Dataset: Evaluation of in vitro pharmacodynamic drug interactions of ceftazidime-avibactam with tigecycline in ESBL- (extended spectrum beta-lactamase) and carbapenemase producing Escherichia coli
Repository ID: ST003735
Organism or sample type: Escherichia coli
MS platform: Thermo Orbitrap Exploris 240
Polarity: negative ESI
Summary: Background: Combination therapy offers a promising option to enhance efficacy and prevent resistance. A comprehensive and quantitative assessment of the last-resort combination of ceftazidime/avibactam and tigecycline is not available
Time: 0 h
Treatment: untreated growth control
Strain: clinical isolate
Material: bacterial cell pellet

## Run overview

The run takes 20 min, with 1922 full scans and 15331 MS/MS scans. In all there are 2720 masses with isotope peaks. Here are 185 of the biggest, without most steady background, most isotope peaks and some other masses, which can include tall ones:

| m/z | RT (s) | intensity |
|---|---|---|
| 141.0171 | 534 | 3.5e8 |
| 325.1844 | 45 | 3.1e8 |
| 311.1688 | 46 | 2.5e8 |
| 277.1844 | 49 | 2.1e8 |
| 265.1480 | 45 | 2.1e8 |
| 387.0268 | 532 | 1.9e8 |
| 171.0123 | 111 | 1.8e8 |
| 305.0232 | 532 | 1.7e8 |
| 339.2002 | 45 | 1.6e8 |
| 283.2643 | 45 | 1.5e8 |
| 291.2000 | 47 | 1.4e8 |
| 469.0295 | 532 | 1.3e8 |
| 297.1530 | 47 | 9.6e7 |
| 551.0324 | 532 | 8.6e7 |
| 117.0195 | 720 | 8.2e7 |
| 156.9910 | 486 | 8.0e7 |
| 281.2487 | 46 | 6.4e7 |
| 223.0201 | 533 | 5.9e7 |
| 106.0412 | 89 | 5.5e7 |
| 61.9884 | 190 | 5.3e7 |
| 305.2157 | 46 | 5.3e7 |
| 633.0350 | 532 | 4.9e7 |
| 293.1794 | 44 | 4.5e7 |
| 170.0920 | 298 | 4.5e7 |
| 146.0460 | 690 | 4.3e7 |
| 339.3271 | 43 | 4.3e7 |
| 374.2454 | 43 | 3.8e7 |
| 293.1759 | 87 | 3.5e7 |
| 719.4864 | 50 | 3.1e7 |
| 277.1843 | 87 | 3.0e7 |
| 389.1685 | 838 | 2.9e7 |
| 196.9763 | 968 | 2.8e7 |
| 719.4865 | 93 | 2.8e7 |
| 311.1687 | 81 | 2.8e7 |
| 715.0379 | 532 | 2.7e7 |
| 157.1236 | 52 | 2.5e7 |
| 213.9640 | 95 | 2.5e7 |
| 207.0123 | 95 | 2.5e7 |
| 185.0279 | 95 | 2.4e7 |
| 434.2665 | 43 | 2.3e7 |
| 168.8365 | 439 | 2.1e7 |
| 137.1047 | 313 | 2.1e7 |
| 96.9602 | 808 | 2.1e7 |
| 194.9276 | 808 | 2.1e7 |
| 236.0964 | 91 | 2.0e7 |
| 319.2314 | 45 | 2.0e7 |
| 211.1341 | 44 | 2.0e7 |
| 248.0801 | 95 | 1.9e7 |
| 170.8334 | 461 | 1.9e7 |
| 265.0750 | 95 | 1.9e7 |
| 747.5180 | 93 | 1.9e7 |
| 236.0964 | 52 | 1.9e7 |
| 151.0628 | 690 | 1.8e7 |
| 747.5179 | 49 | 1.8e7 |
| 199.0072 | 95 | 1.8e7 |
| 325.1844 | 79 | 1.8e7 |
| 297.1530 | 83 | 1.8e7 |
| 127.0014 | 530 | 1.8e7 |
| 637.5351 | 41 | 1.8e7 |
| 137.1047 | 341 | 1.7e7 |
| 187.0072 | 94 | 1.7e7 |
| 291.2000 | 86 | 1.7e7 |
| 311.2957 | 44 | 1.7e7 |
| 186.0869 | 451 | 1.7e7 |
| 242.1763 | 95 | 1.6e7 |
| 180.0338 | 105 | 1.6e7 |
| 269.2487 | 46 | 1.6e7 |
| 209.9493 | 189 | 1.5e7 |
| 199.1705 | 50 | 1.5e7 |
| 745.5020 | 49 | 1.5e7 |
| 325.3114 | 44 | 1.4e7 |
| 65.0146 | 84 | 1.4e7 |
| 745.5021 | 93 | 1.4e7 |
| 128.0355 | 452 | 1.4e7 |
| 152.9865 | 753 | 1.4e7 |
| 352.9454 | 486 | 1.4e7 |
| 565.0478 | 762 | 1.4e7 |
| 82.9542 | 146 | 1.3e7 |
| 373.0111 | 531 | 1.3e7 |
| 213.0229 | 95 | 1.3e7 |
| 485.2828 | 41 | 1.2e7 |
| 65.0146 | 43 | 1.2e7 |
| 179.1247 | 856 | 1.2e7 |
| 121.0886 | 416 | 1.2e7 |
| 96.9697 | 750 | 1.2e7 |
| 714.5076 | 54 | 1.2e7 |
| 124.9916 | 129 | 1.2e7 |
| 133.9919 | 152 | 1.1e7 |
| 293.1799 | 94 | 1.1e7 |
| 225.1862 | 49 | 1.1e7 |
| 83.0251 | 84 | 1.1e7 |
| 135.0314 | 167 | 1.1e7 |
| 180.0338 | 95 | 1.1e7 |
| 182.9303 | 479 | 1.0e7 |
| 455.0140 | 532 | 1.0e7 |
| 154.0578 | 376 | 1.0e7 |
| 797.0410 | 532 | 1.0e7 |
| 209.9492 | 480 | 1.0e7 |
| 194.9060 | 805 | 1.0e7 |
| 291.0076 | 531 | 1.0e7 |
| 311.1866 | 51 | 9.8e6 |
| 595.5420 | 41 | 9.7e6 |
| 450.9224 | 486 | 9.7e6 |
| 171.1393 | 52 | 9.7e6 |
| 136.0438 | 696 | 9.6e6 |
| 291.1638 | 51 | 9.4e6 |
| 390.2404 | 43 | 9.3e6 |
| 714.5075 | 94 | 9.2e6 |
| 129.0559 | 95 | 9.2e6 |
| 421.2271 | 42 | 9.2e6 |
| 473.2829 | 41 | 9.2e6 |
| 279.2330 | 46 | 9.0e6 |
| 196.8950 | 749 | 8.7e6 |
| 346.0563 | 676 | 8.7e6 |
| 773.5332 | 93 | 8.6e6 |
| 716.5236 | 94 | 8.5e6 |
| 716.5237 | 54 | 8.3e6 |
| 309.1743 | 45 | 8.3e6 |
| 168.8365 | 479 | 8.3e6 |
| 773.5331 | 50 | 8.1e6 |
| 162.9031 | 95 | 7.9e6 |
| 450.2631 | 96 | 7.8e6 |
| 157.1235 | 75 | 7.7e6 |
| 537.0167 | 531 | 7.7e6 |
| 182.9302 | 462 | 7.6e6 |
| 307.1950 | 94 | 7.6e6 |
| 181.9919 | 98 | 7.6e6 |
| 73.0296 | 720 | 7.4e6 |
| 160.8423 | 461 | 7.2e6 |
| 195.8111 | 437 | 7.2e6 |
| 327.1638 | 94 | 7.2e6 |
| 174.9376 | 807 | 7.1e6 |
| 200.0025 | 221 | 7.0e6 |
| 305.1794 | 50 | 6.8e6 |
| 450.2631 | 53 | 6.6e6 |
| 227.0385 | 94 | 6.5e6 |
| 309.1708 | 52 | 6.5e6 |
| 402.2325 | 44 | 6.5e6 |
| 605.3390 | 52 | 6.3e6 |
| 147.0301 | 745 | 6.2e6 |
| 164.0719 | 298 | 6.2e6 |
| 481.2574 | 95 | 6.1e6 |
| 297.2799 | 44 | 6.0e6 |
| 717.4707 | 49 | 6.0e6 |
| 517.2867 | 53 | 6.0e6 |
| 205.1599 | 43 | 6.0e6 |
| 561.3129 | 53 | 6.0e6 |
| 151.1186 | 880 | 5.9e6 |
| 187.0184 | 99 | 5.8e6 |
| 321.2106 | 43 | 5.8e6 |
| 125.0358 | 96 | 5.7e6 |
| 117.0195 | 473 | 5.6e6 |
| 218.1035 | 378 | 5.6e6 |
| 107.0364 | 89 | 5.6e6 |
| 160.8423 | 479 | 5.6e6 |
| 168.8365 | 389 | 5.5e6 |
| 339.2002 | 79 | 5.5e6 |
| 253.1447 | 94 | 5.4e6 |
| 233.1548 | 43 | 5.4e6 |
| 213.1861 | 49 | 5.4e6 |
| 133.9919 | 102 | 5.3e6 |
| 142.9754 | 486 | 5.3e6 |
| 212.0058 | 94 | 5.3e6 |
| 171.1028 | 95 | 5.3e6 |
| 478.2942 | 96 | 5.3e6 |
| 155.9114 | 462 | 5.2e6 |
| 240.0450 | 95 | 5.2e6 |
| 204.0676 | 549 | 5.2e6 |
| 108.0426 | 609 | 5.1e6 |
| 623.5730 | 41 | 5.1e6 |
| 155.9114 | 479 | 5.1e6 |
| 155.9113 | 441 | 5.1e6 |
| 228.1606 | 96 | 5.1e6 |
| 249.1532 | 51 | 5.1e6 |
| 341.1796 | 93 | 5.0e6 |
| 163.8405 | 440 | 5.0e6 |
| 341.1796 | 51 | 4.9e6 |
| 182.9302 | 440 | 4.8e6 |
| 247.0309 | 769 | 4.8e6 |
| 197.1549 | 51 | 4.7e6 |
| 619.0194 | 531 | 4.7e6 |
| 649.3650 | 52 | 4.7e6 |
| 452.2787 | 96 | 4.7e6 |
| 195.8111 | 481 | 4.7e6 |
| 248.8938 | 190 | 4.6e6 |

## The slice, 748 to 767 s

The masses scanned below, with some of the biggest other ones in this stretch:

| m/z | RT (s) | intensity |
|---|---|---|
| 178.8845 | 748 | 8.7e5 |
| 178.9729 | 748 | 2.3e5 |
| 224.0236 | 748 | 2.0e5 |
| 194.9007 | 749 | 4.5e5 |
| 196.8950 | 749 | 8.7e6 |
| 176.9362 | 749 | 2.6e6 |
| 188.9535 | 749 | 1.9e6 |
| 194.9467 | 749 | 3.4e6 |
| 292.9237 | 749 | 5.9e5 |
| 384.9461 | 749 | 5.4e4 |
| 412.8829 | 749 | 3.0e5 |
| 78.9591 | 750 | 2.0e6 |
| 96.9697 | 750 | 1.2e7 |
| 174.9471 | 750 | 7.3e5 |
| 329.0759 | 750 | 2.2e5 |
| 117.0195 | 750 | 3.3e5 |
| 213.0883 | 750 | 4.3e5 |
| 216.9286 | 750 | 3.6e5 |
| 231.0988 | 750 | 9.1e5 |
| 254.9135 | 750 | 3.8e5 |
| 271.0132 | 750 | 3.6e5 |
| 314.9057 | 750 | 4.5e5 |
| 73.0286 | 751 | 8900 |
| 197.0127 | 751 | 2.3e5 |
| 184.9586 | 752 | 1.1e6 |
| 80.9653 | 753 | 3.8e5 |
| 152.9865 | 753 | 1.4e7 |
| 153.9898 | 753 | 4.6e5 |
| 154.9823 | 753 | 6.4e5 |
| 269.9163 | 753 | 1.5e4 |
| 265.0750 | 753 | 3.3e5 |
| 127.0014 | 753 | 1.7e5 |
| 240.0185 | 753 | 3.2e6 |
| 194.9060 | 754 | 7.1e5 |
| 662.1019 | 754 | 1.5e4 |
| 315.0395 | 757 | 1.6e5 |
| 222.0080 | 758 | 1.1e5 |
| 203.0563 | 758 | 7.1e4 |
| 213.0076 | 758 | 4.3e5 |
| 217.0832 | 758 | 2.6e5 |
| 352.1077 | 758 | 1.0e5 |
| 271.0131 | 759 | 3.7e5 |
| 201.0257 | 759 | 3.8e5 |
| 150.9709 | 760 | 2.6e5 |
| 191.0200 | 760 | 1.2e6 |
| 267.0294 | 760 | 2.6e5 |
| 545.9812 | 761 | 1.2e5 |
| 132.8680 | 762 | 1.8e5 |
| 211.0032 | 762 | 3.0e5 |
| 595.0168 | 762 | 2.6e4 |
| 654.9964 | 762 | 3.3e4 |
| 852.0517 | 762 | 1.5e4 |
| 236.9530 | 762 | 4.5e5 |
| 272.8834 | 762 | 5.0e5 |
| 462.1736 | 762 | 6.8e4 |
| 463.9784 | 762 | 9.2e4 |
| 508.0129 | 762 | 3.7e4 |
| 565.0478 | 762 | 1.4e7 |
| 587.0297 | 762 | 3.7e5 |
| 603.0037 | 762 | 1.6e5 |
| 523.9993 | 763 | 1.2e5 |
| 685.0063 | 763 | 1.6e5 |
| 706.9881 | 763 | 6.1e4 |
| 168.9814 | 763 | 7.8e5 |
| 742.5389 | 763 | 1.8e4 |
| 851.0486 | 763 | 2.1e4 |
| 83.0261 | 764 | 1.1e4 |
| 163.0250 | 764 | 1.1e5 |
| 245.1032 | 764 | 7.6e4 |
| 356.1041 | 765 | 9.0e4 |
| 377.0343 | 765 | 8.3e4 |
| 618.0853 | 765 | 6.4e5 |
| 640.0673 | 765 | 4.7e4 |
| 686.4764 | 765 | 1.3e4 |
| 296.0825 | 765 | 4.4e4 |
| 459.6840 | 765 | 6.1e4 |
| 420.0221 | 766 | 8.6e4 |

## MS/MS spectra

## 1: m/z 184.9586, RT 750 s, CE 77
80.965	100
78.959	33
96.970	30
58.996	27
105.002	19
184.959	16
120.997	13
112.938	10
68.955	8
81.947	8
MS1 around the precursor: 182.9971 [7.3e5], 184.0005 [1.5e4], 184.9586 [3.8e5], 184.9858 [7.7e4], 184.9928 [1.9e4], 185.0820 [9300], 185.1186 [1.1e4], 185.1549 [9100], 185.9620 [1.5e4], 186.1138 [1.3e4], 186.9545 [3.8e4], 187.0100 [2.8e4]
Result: [M-H]- of C3H6O5S2; best candidate, uncertain: 2-sulfosulfanylpropanoic acid, CC(SS(=O)(=O)O)C(=O)O. Confidence 0.55. Likely class: Carboxylic acids and derivatives.
Peak formulas, by exact mass:
  m/z 58.996 C2H3S-
  m/z 80.965 HO3S-
  m/z 105.002 C3H5O2S- (loss of SO3)
  m/z 112.938 HO3S2- (loss of C3H4O2)
  m/z 120.997 C3H5O3S- (loss of O2S)
  m/z 184.959 precursor
Chance of each structure for C3H6O5S2 [M-H]-:
  2-sulfosulfanylpropanoic acid, CC(SS(=O)(=O)O)C(=O)O, p=55%
  other, p=45%

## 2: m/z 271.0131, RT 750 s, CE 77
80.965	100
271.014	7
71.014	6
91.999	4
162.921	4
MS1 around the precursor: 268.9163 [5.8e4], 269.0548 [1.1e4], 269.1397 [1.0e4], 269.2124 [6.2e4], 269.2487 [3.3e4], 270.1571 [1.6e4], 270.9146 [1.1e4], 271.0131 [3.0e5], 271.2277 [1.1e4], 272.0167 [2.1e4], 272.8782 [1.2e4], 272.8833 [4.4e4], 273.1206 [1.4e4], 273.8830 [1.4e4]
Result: Best ion formula, uncertain: C7H11O9S-. Confidence 0.52.
Peak formulas, by exact mass:
  m/z 71.014 C3H3O2-
  m/z 80.965 HO3S-
  m/z 271.014 precursor
Chance of each structure for C7H12O9S [M-H]-:
  4-hydroxy-3-methoxy-5-sulfooxyoxane-2-carboxylic acid, COC1C(C(=O)O)OCC(OS(=O)(=O)O)C1O, p=14%
  4-(2,3-dihydroxypropoxy)-4-oxo-3-sulfobutanoic acid, O=C(O)CC(C(=O)OCC(O)CO)S(=O)(=O)O, p=4%
  other, p=82%

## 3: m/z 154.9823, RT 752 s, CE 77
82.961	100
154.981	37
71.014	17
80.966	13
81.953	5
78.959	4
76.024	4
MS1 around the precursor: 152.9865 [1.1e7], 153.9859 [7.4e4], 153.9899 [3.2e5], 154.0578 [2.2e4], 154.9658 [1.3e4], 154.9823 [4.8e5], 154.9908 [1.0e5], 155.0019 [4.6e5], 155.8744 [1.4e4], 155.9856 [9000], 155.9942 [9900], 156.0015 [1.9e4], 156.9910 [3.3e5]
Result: Reads as inorganic or metal-containing ion. Confidence 0.80. The spectrum may be mixed.

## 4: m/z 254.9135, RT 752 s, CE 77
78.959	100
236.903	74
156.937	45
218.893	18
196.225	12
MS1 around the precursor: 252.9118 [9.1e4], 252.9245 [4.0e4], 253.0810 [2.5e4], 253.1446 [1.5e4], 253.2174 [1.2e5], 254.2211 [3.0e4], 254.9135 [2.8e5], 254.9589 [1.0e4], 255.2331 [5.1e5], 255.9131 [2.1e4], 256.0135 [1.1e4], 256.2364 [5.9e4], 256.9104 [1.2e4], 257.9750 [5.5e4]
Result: Reads as inorganic or metal-containing ion. Confidence 0.80. The spectrum may be mixed.

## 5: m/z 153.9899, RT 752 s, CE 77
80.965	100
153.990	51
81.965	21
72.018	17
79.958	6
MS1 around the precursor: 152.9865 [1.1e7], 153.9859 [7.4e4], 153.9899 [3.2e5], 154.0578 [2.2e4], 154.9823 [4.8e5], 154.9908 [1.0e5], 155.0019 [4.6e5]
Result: Ion C3H5O5S-, likely [M-H]- of C3H6O5S; structure open. The selected precursor is its M+1 isotope peak. Confidence 0.81.

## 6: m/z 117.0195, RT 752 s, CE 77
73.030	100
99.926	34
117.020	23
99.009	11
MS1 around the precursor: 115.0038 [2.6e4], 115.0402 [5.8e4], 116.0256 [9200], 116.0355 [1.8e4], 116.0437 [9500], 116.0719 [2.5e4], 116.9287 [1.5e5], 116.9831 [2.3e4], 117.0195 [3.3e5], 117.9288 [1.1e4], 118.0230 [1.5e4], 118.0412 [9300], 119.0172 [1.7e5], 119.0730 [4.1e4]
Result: [M-H]- of C4H6O4; best candidate, uncertain: Succinic acid, O=C(O)CCC(=O)O. Confidence 0.60.
Peak formulas, by exact mass:
  m/z 73.030 C3H5O2- (loss of CO2)
  m/z 99.009 C4H3O3- (loss of H2O)
  m/z 117.020 precursor
Chance of each structure for C4H6O4 [M-H]-:
  Succinic acid, O=C(O)CCC(=O)O, p=60%
  other, p=40%

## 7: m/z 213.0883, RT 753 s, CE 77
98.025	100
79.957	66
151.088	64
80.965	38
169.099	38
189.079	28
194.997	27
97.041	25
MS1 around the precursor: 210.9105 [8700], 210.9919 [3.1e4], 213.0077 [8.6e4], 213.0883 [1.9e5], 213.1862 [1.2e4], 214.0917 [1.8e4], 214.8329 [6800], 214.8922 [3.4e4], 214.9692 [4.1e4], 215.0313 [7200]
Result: Best ion formula, uncertain: C9H13N2O4-. Another ion of the same compound would help confirm this. Confidence 0.73.
Peak formulas, by exact mass:
  m/z 97.041 C4H5N2O-
  m/z 98.025 C4H4NO2-
  m/z 151.088 C8H11N2O- (loss of CH2O3)
  m/z 169.099 C8H13N2O2- (loss of CO2)

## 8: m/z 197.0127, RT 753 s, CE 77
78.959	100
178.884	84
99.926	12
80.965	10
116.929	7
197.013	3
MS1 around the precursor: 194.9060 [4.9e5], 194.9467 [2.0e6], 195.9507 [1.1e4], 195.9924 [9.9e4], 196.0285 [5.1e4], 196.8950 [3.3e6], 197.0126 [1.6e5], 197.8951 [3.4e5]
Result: Reads as inorganic or metal-containing ion. Confidence 0.65. The spectrum may be mixed.

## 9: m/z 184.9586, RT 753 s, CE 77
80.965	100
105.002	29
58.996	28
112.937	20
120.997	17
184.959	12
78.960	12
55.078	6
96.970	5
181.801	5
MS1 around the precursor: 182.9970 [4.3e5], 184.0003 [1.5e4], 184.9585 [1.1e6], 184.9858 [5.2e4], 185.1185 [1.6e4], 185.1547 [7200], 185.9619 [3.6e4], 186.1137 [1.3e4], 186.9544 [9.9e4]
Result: [M-H]- of C3H6O5S2; best candidate, uncertain: 2-sulfosulfanylpropanoic acid, CC(SS(=O)(=O)O)C(=O)O. Confidence 0.57. Likely class: Carboxylic acids and derivatives.
Peak formulas, by exact mass:
  m/z 58.996 C2H3S-
  m/z 80.965 HO3S-
  m/z 105.002 C3H5O2S- (loss of SO3)
  m/z 112.937 HO3S2- (loss of C3H4O2)
  m/z 120.997 C3H5O3S- (loss of O2S)
  m/z 184.959 precursor
Chance of each structure for C3H6O5S2 [M-H]-:
  2-sulfosulfanylpropanoic acid, CC(SS(=O)(=O)O)C(=O)O, p=57%
  other, p=43%

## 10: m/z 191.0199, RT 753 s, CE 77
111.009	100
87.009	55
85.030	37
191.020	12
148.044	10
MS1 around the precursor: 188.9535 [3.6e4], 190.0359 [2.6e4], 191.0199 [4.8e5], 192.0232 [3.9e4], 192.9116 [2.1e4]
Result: Likely Citric acid, O=C(O)CC(O)(CC(=O)O)C(=O)O or a close isomer (C6H8O7, [M-H]-). Confidence 0.72. Likely class: Carboxylic acids and derivatives.
Peak formulas, by exact mass:
  m/z 85.030 C4H5O2-
  m/z 87.009 C3H3O3-
  m/z 111.009 C5H3O3- (loss of CH4O4)
  m/z 191.020 precursor
Chance of each structure for C6H8O7 [M-H]-:
  Citric acid, O=C(O)CC(O)(CC(=O)O)C(=O)O, p=44%
  other, p=56%

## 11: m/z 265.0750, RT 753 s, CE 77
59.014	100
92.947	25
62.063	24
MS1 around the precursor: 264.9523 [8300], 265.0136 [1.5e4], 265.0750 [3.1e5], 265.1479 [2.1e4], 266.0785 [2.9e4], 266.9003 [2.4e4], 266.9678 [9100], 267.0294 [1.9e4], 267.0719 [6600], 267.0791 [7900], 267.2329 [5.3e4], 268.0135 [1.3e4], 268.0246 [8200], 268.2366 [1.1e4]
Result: Best ion formula, uncertain: C10H17O6S-. Confidence 0.52.
Peak formulas, by exact mass:
  m/z 59.014 C2H3O2-

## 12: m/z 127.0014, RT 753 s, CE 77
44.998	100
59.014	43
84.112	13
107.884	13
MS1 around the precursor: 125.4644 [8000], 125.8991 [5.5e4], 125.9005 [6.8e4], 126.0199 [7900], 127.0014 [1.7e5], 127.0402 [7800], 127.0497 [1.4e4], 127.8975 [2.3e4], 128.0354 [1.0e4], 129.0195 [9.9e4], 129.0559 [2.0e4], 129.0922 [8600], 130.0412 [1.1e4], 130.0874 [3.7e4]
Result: Likely salt cluster ion: C3H4O4Na-. This scan alone may not settle the call. Confidence 0.95.

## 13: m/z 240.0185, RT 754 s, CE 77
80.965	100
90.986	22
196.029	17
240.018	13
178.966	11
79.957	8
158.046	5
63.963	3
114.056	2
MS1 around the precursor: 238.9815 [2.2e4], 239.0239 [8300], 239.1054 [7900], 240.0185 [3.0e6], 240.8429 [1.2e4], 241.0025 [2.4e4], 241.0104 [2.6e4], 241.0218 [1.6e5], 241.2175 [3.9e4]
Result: Ion C6H10NO7S-, likely [M-H]- of C6H11NO7S; structure open. Confidence 1.00.
Peak formulas, by exact mass:
  m/z 80.965 HO3S-
  m/z 90.986 C2H3O2S-
  m/z 158.046 C6H8NO4- (loss of H2O3S)
  m/z 178.966 C4H3O6S- (loss of C2H7NO)
  m/z 196.029 C5H10NO5S- (loss of CO2)
  m/z 240.018 precursor
Chance of each structure for C6H11NO7S [M-H]-:
  4-(2-aminoethoxy)-4-oxo-3-sulfobutanoic acid, NCCOC(=O)C(CC(=O)O)S(=O)(=O)O, p=25%
  NCCOC(=O)CC(C(=O)O)S(=O)(=O)O (in silico), p=10%
  other, p=65%

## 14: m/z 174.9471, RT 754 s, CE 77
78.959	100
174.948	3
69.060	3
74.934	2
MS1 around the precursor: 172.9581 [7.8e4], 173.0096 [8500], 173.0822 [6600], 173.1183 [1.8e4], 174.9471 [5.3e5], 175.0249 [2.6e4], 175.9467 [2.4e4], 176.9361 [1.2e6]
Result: Best ion formula, uncertain: CH4O6PS-. This scan alone may not settle the call. Confidence 0.70.
Peak formulas, by exact mass:
  m/z 78.959 O3P- (loss of CH4O3S)
  m/z 174.948 precursor

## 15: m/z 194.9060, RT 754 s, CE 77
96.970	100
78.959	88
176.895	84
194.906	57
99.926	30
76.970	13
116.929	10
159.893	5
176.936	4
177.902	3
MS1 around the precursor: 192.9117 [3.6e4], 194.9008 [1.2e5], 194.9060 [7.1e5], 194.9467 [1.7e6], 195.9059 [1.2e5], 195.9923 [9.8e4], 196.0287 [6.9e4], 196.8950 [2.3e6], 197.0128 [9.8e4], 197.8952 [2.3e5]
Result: Reads as inorganic or metal-containing ion. Confidence 0.80. The spectrum may be mixed.

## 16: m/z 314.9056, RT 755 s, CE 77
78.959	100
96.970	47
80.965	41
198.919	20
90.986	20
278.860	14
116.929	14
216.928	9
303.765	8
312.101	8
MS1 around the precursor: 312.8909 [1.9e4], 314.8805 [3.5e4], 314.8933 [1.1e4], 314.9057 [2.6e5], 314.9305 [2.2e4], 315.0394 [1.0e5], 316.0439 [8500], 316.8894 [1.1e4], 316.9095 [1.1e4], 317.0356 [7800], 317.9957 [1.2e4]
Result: Reads as inorganic or metal-containing ion. Confidence 0.80.

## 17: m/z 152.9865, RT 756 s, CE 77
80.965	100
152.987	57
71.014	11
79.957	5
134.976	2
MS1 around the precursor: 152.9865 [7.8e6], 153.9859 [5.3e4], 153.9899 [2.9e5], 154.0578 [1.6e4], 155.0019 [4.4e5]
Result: [M-H]- of C3H6O5S; best candidate, uncertain: 3-Sulfopropanoic acid, O=C(O)CCS(=O)(=O)O. Confidence 0.58. Likely class: Organic sulfonic acids and derivatives.
Peak formulas, by exact mass:
  m/z 71.014 C3H3O2- (loss of H2O3S)
  m/z 80.965 HO3S- (loss of C3H4O2)
  m/z 152.987 precursor
Chance of each structure for C3H6O5S [M-H]-:
  3-Sulfopropanoic acid, O=C(O)CCS(=O)(=O)O, p=58%
  3-hydroxy-2-oxopropane-1-sulfonic acid, O=C(CO)CS(=O)(=O)O, p=5%
  other, p=37%

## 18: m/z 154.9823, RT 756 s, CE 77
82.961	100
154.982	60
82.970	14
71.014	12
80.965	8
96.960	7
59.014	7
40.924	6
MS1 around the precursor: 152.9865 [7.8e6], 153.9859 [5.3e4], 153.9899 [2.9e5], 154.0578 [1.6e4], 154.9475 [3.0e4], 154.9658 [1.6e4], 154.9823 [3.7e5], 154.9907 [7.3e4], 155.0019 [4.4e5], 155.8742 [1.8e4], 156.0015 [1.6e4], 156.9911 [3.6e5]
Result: Reads as inorganic or metal-containing ion. Confidence 0.80. The spectrum may be mixed.

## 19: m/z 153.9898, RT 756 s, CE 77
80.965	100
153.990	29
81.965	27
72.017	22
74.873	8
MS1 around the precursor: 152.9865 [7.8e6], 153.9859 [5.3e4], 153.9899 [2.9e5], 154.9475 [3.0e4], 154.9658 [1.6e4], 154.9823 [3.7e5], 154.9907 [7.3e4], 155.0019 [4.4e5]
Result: The ion is C3H5O5S-. The selected precursor is its M+1 isotope peak. Confidence 0.95.

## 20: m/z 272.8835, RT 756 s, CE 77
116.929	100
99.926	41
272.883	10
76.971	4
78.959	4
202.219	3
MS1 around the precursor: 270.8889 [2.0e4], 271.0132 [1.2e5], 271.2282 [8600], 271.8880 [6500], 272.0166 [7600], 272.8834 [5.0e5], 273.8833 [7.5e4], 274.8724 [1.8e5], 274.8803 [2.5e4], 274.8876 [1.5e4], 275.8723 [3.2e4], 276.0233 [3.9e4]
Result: Reads as inorganic or metal-containing ion. This scan alone may not settle the call. Confidence 0.78.

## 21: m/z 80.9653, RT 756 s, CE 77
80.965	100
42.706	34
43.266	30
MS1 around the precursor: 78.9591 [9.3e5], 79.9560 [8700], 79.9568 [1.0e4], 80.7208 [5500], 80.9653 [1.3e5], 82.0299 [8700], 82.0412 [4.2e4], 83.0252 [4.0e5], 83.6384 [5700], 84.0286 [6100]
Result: Elutes with scan 1, whose fragments include this mass, so it may be a piece broken off in the ion source. From this scan alone: The ion is HO3S-. May be an in-source fragment.

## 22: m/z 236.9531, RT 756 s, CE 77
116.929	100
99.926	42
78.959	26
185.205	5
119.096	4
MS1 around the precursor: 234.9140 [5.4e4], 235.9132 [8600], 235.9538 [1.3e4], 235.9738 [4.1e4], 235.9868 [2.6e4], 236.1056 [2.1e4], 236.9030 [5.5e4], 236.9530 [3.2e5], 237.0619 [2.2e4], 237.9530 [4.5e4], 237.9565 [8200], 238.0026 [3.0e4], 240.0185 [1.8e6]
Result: Reads as inorganic or metal-containing ion. Confidence 0.80.

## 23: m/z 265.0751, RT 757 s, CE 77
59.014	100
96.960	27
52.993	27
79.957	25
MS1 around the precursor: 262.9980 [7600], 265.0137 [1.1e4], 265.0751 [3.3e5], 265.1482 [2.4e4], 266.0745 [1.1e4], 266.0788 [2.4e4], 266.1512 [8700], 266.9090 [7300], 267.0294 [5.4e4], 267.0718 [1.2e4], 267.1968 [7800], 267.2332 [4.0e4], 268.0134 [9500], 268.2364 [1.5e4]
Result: Best ion formula, uncertain: C10H17O6S-. This scan alone may not settle the call. Confidence 0.89.
Peak formulas, by exact mass:
  m/z 59.014 C2H3O2-
  m/z 96.960 HO4S-

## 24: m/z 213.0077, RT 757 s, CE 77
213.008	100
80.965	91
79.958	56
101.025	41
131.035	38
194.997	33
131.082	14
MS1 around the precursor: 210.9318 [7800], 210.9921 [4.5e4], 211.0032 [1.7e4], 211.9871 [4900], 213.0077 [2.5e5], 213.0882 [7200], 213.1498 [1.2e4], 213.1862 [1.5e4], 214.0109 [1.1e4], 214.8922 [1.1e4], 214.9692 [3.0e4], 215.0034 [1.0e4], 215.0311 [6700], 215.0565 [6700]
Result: The ion is C5H9O7S-. Confidence 0.99.
Peak formulas, by exact mass:
  m/z 80.965 HO3S-
  m/z 101.025 C4H5O3-
  m/z 131.035 C5H7O4- (loss of H2O3S)
  m/z 194.997 C5H7O6S- (loss of H2O)
  m/z 213.008 precursor

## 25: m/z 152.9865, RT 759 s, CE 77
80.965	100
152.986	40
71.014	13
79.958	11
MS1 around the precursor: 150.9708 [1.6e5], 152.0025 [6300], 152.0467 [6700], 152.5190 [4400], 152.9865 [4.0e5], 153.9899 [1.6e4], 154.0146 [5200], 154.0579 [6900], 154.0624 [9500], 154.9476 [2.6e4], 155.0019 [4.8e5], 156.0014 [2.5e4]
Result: [M-H]- of C3H6O5S; best candidate, uncertain: 3-Sulfopropanoic acid, O=C(O)CCS(=O)(=O)O. Confidence 0.58. Likely class: Organic sulfonic acids and derivatives.
Peak formulas, by exact mass:
  m/z 71.014 C3H3O2- (loss of H2O3S)
  m/z 80.965 HO3S- (loss of C3H4O2)
  m/z 152.986 precursor
Chance of each structure for C3H6O5S [M-H]-:
  3-Sulfopropanoic acid, O=C(O)CCS(=O)(=O)O, p=58%
  3-hydroxy-2-oxopropane-1-sulfonic acid, O=C(CO)CS(=O)(=O)O, p=5%
  other, p=37%

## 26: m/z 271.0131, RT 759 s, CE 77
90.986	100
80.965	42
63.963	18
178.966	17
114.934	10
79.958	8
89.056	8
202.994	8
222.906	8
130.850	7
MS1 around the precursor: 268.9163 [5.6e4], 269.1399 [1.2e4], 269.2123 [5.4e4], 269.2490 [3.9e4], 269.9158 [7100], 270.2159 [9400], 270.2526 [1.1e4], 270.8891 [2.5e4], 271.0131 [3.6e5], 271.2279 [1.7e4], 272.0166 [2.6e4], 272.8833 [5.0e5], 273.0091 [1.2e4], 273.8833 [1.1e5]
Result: Formula candidates: C7H11O9S-, score 0.86. If right, neutral C7H12O9S, [M-H]-. If C7H11O9S-: assigned ions: 178.966 C4H3O6S-, 90.986 C2H3O2S-, 80.965 HO3S-. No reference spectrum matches.

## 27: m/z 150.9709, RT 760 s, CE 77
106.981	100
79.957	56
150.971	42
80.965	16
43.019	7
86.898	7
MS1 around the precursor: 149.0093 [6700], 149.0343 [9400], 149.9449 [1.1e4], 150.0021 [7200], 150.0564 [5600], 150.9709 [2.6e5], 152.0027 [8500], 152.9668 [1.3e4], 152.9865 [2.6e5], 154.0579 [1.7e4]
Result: The ion is C3H3O5S-. Confidence 0.99.
Peak formulas, by exact mass:
  m/z 43.019 C2H3O-
  m/z 80.965 HO3S- (loss of C3H2O2)
  m/z 106.981 C2H3O3S- (loss of CO2)
  m/z 150.971 precursor

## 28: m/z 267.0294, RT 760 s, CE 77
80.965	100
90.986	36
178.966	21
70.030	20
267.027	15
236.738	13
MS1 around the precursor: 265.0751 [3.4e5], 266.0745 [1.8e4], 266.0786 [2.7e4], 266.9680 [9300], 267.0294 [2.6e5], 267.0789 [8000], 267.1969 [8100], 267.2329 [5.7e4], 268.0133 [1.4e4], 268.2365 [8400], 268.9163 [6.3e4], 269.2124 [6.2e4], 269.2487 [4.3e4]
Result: Best ion formula, uncertain: C7H11N2O7S-. Confidence 0.62.
Peak formulas, by exact mass:
  m/z 70.030 C3H4NO-
  m/z 80.965 HO3S-
  m/z 90.986 C2H3O2S-
  m/z 178.966 C4H3O6S- (loss of C3H8N2O)
  m/z 267.027 precursor

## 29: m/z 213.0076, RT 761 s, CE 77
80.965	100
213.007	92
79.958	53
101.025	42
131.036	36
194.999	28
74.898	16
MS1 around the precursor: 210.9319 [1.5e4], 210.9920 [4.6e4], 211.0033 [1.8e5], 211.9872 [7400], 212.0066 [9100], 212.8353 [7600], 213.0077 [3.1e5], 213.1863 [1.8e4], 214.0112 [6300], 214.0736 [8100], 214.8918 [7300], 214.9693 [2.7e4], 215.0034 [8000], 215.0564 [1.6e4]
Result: The ion is C5H9O7S-. Confidence 0.99.
Peak formulas, by exact mass:
  m/z 80.965 HO3S-
  m/z 101.025 C4H5O3-
  m/z 131.036 C5H7O4- (loss of H2O3S)
  m/z 213.007 precursor

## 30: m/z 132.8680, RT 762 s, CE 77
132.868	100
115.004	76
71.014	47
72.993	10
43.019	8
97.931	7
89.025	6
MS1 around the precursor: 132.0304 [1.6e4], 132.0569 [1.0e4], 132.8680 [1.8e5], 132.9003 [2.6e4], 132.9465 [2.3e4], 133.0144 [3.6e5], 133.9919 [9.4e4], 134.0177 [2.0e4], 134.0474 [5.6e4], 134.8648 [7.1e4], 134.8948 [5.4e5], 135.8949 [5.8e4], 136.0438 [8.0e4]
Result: Formula: undetermined. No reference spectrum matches. The spectrum may be mixed.

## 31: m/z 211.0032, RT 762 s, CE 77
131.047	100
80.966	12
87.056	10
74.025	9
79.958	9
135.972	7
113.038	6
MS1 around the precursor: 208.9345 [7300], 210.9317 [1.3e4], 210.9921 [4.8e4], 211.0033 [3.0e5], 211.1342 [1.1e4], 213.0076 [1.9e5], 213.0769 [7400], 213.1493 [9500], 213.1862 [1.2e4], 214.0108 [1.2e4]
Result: Best ion formula, uncertain: C4H7N2O6S-. Confidence 0.68.
Peak formulas, by exact mass:
  m/z 74.025 C2H4NO2-
  m/z 80.966 HO3S-
  m/z 87.056 C3H7N2O-
  m/z 131.047 C4H7N2O3- (loss of SO3)
  m/z 135.972 C2H2NO4S- (loss of C2H5NO2)

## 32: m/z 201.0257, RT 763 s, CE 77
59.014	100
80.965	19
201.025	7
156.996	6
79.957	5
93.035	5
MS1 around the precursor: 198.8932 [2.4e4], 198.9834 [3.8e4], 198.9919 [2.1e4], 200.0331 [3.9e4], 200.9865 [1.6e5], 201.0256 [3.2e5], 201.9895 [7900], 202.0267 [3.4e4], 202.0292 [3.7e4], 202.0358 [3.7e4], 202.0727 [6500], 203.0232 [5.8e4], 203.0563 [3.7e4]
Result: Formula candidates: C5H13O4S2-, score 0.10. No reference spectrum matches.

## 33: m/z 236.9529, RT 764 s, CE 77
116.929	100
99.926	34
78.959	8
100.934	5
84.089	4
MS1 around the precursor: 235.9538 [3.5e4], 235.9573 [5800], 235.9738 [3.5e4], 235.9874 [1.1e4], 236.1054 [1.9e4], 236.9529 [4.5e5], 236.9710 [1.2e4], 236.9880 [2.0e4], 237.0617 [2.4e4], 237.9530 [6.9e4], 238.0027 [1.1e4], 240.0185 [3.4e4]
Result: Reads as inorganic or metal-containing ion. This scan alone may not settle the call. Confidence 0.78.

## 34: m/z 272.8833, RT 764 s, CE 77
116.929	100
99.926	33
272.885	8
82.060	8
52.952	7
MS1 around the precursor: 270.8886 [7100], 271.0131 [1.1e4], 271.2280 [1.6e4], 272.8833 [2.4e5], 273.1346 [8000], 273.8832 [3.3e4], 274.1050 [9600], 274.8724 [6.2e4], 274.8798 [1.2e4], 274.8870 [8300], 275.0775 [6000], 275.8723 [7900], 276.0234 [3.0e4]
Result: Reads as inorganic or metal-containing ion. Confidence 0.65.

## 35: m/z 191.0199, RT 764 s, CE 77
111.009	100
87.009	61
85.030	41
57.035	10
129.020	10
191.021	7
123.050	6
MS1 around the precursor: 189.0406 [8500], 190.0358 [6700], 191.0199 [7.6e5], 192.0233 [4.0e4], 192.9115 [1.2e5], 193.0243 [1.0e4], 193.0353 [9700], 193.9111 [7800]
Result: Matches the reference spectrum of Citric acid. Formula C6H8O7, ion [M-H]-, structure OC(CC(=O)O)(CC(=O)O)C(=O)O. Class: Organic acids and derivatives > Carboxylic acids and derivatives.
Peak formulas, by exact mass:
  m/z 57.035 C3H5O-
  m/z 85.030 C4H5O2-
  m/z 87.009 C3H3O3-
  m/z 111.009 C5H3O3- (loss of CH4O4)
  m/z 129.020 C5H5O4- (loss of CH2O3)
  m/z 191.021 precursor

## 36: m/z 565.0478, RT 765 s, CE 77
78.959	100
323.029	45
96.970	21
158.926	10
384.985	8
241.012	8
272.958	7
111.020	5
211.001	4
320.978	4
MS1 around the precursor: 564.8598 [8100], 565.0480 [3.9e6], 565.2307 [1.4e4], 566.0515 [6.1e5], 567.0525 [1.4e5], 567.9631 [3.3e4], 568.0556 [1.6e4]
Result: Uridine diphosphate glucose, C15H24N2O17P2, [M-H]-, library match (level 2). SMILES O=P(O)(OC1OC(CO)C(O)C(O)C1O)OP(=O)(O)OCC1OC(n2ccc(=O)[nH]c2=O)C(O)C1O Stereochemistry is not determined.
Peak formulas, by exact mass:
  m/z 78.959 O3P-
  m/z 96.970 H2O4P-
  m/z 111.020 C4H3N2O2-
  m/z 211.001 C5H8O7P-
  m/z 241.012 C6H10O8P-
  m/z 272.958 C5H7O9P2-
  m/z 320.978 C6H11O11P2-
  m/z 323.029 C9H12N2O9P-
  m/z 384.985 C9H11N2O11P2-

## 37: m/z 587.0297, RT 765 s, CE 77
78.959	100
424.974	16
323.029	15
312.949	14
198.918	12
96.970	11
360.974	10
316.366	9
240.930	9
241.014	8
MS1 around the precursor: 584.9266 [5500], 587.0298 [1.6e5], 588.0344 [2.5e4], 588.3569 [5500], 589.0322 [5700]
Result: Appears at about the same time as scan 36, and together they fit one molecule, C15H24N2O17P2, as [M-H]- there and [M+Na-2H]- here. Likely Uridine diphosphate glucose, O=c1nc(O)ccn1C1OC(COP(=O)(O)OP(=O)(O)OC2OC(CO)C(O)C(O)C2O)C(O)C1O or a close isomer (C15H24N2O17P2, [M+Na-2H]-). Confidence 0.83. Likely class: Pyrimidine nucleotides. Another ion of the same compound would help confirm this.
Peak formulas, by exact mass:
  m/z 78.959 O3P-
  m/z 96.970 H2O4P-
  m/z 240.930 C2H4NaO8P2-
  m/z 312.949 C5H8NaO10P2-

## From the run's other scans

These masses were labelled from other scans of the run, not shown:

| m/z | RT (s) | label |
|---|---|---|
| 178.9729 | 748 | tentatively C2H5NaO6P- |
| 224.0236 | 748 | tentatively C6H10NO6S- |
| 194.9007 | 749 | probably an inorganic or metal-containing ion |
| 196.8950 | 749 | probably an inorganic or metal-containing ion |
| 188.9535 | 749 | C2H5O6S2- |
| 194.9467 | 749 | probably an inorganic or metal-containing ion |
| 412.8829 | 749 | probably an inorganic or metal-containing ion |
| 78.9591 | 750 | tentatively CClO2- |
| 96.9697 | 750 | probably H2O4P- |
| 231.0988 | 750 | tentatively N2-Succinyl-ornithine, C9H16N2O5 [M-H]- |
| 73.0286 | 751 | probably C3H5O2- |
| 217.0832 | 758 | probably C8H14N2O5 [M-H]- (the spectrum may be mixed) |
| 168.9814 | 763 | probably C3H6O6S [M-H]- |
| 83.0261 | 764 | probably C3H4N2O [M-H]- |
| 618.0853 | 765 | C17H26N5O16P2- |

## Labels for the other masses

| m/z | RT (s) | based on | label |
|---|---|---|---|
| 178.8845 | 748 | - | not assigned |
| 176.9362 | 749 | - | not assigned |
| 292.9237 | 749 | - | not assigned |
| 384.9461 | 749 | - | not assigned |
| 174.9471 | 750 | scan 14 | tentatively CH4O6PS- |
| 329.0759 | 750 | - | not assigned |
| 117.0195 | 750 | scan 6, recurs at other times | tentatively Succinic acid, C4H6O4 [M-H]- (perhaps background, or a peak's tail) |
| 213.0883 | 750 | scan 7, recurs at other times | tentatively C9H13N2O4- (perhaps background, or a peak's tail) |
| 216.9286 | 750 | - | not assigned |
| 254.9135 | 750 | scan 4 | probably an inorganic or metal-containing ion |
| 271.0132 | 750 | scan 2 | tentatively C7H11O9S- |
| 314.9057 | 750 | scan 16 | probably an inorganic or metal-containing ion |
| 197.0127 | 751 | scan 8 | probably an inorganic or metal-containing ion |
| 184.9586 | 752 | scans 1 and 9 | tentatively 2-sulfosulfanylpropanoic acid, C3H6O5S2 [M-H]- |
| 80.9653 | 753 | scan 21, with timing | HO3S-, probably an in-source fragment of the molecule that gives 152.9865 (tentatively 3-Sulfopropanoic acid) |
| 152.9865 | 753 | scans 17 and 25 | tentatively 3-Sulfopropanoic acid, C3H6O5S [M-H]- |
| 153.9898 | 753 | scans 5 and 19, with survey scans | probably an isotope peak of 152.9865 |
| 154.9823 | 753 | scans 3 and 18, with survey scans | probably an isotope peak of 152.9865 |
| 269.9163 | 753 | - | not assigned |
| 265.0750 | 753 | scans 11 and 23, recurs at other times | tentatively C10H17O6S- (perhaps background, or a peak's tail) |
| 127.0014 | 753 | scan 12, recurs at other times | probably a salt cluster ion (perhaps background, or a peak's tail) |
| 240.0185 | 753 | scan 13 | probably C6H11NO7S [M-H]- |
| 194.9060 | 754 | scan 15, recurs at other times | probably an inorganic or metal-containing ion (perhaps background, or a peak's tail) |
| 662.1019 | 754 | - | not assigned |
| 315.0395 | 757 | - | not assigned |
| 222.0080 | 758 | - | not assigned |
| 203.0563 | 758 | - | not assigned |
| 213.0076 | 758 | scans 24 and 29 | C5H9O7S- |
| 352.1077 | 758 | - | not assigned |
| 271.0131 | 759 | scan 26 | not assigned |
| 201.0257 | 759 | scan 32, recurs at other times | not assigned (perhaps background, or a peak's tail) |
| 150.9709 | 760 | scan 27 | C3H3O5S- |
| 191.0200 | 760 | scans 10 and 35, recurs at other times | likely Citric acid or an isomer, C6H8O7 [M-H]- (perhaps background, or a peak's tail) |
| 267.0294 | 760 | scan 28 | tentatively C7H11N2O7S- |
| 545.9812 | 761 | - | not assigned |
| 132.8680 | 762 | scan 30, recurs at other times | not assigned (perhaps background, or a peak's tail) |
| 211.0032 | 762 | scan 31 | tentatively C4H7N2O6S- |
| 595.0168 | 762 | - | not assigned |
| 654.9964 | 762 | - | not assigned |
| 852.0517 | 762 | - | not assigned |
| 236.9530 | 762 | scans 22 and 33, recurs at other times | probably an inorganic or metal-containing ion (perhaps background, or a peak's tail) |
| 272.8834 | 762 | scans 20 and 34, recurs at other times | probably an inorganic or metal-containing ion (perhaps background, or a peak's tail) |
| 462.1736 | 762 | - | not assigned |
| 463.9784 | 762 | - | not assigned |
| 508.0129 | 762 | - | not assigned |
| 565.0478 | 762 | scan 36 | putatively Uridine diphosphate glucose or an isomer, C15H24N2O17P2 [M-H]- |
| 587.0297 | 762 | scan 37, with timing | probably [M+Na-2H]- of the molecule that gives 565.0478 (putatively Uridine diphosphate glucose or an isomer) |
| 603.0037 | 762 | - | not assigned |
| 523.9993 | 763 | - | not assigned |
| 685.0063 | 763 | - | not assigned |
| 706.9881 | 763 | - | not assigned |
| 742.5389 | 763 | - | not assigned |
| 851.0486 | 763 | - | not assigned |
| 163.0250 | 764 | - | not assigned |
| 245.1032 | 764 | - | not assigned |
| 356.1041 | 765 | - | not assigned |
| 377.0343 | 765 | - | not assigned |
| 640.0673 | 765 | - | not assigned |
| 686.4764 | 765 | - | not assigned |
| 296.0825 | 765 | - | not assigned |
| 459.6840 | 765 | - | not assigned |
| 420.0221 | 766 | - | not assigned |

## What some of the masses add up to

- At 753 s, 2 masses probably come from one molecule, tentatively 3-Sulfopropanoic acid (C3H6O5S): 152.9865 [M-H]- and 80.9653 fragment.
- At 762 s, 2 masses probably come from one molecule, putatively Uridine diphosphate glucose or an isomer (C15H24N2O17P2): 565.0478 [M-H]- and 587.0297 [M+Na-2H]-.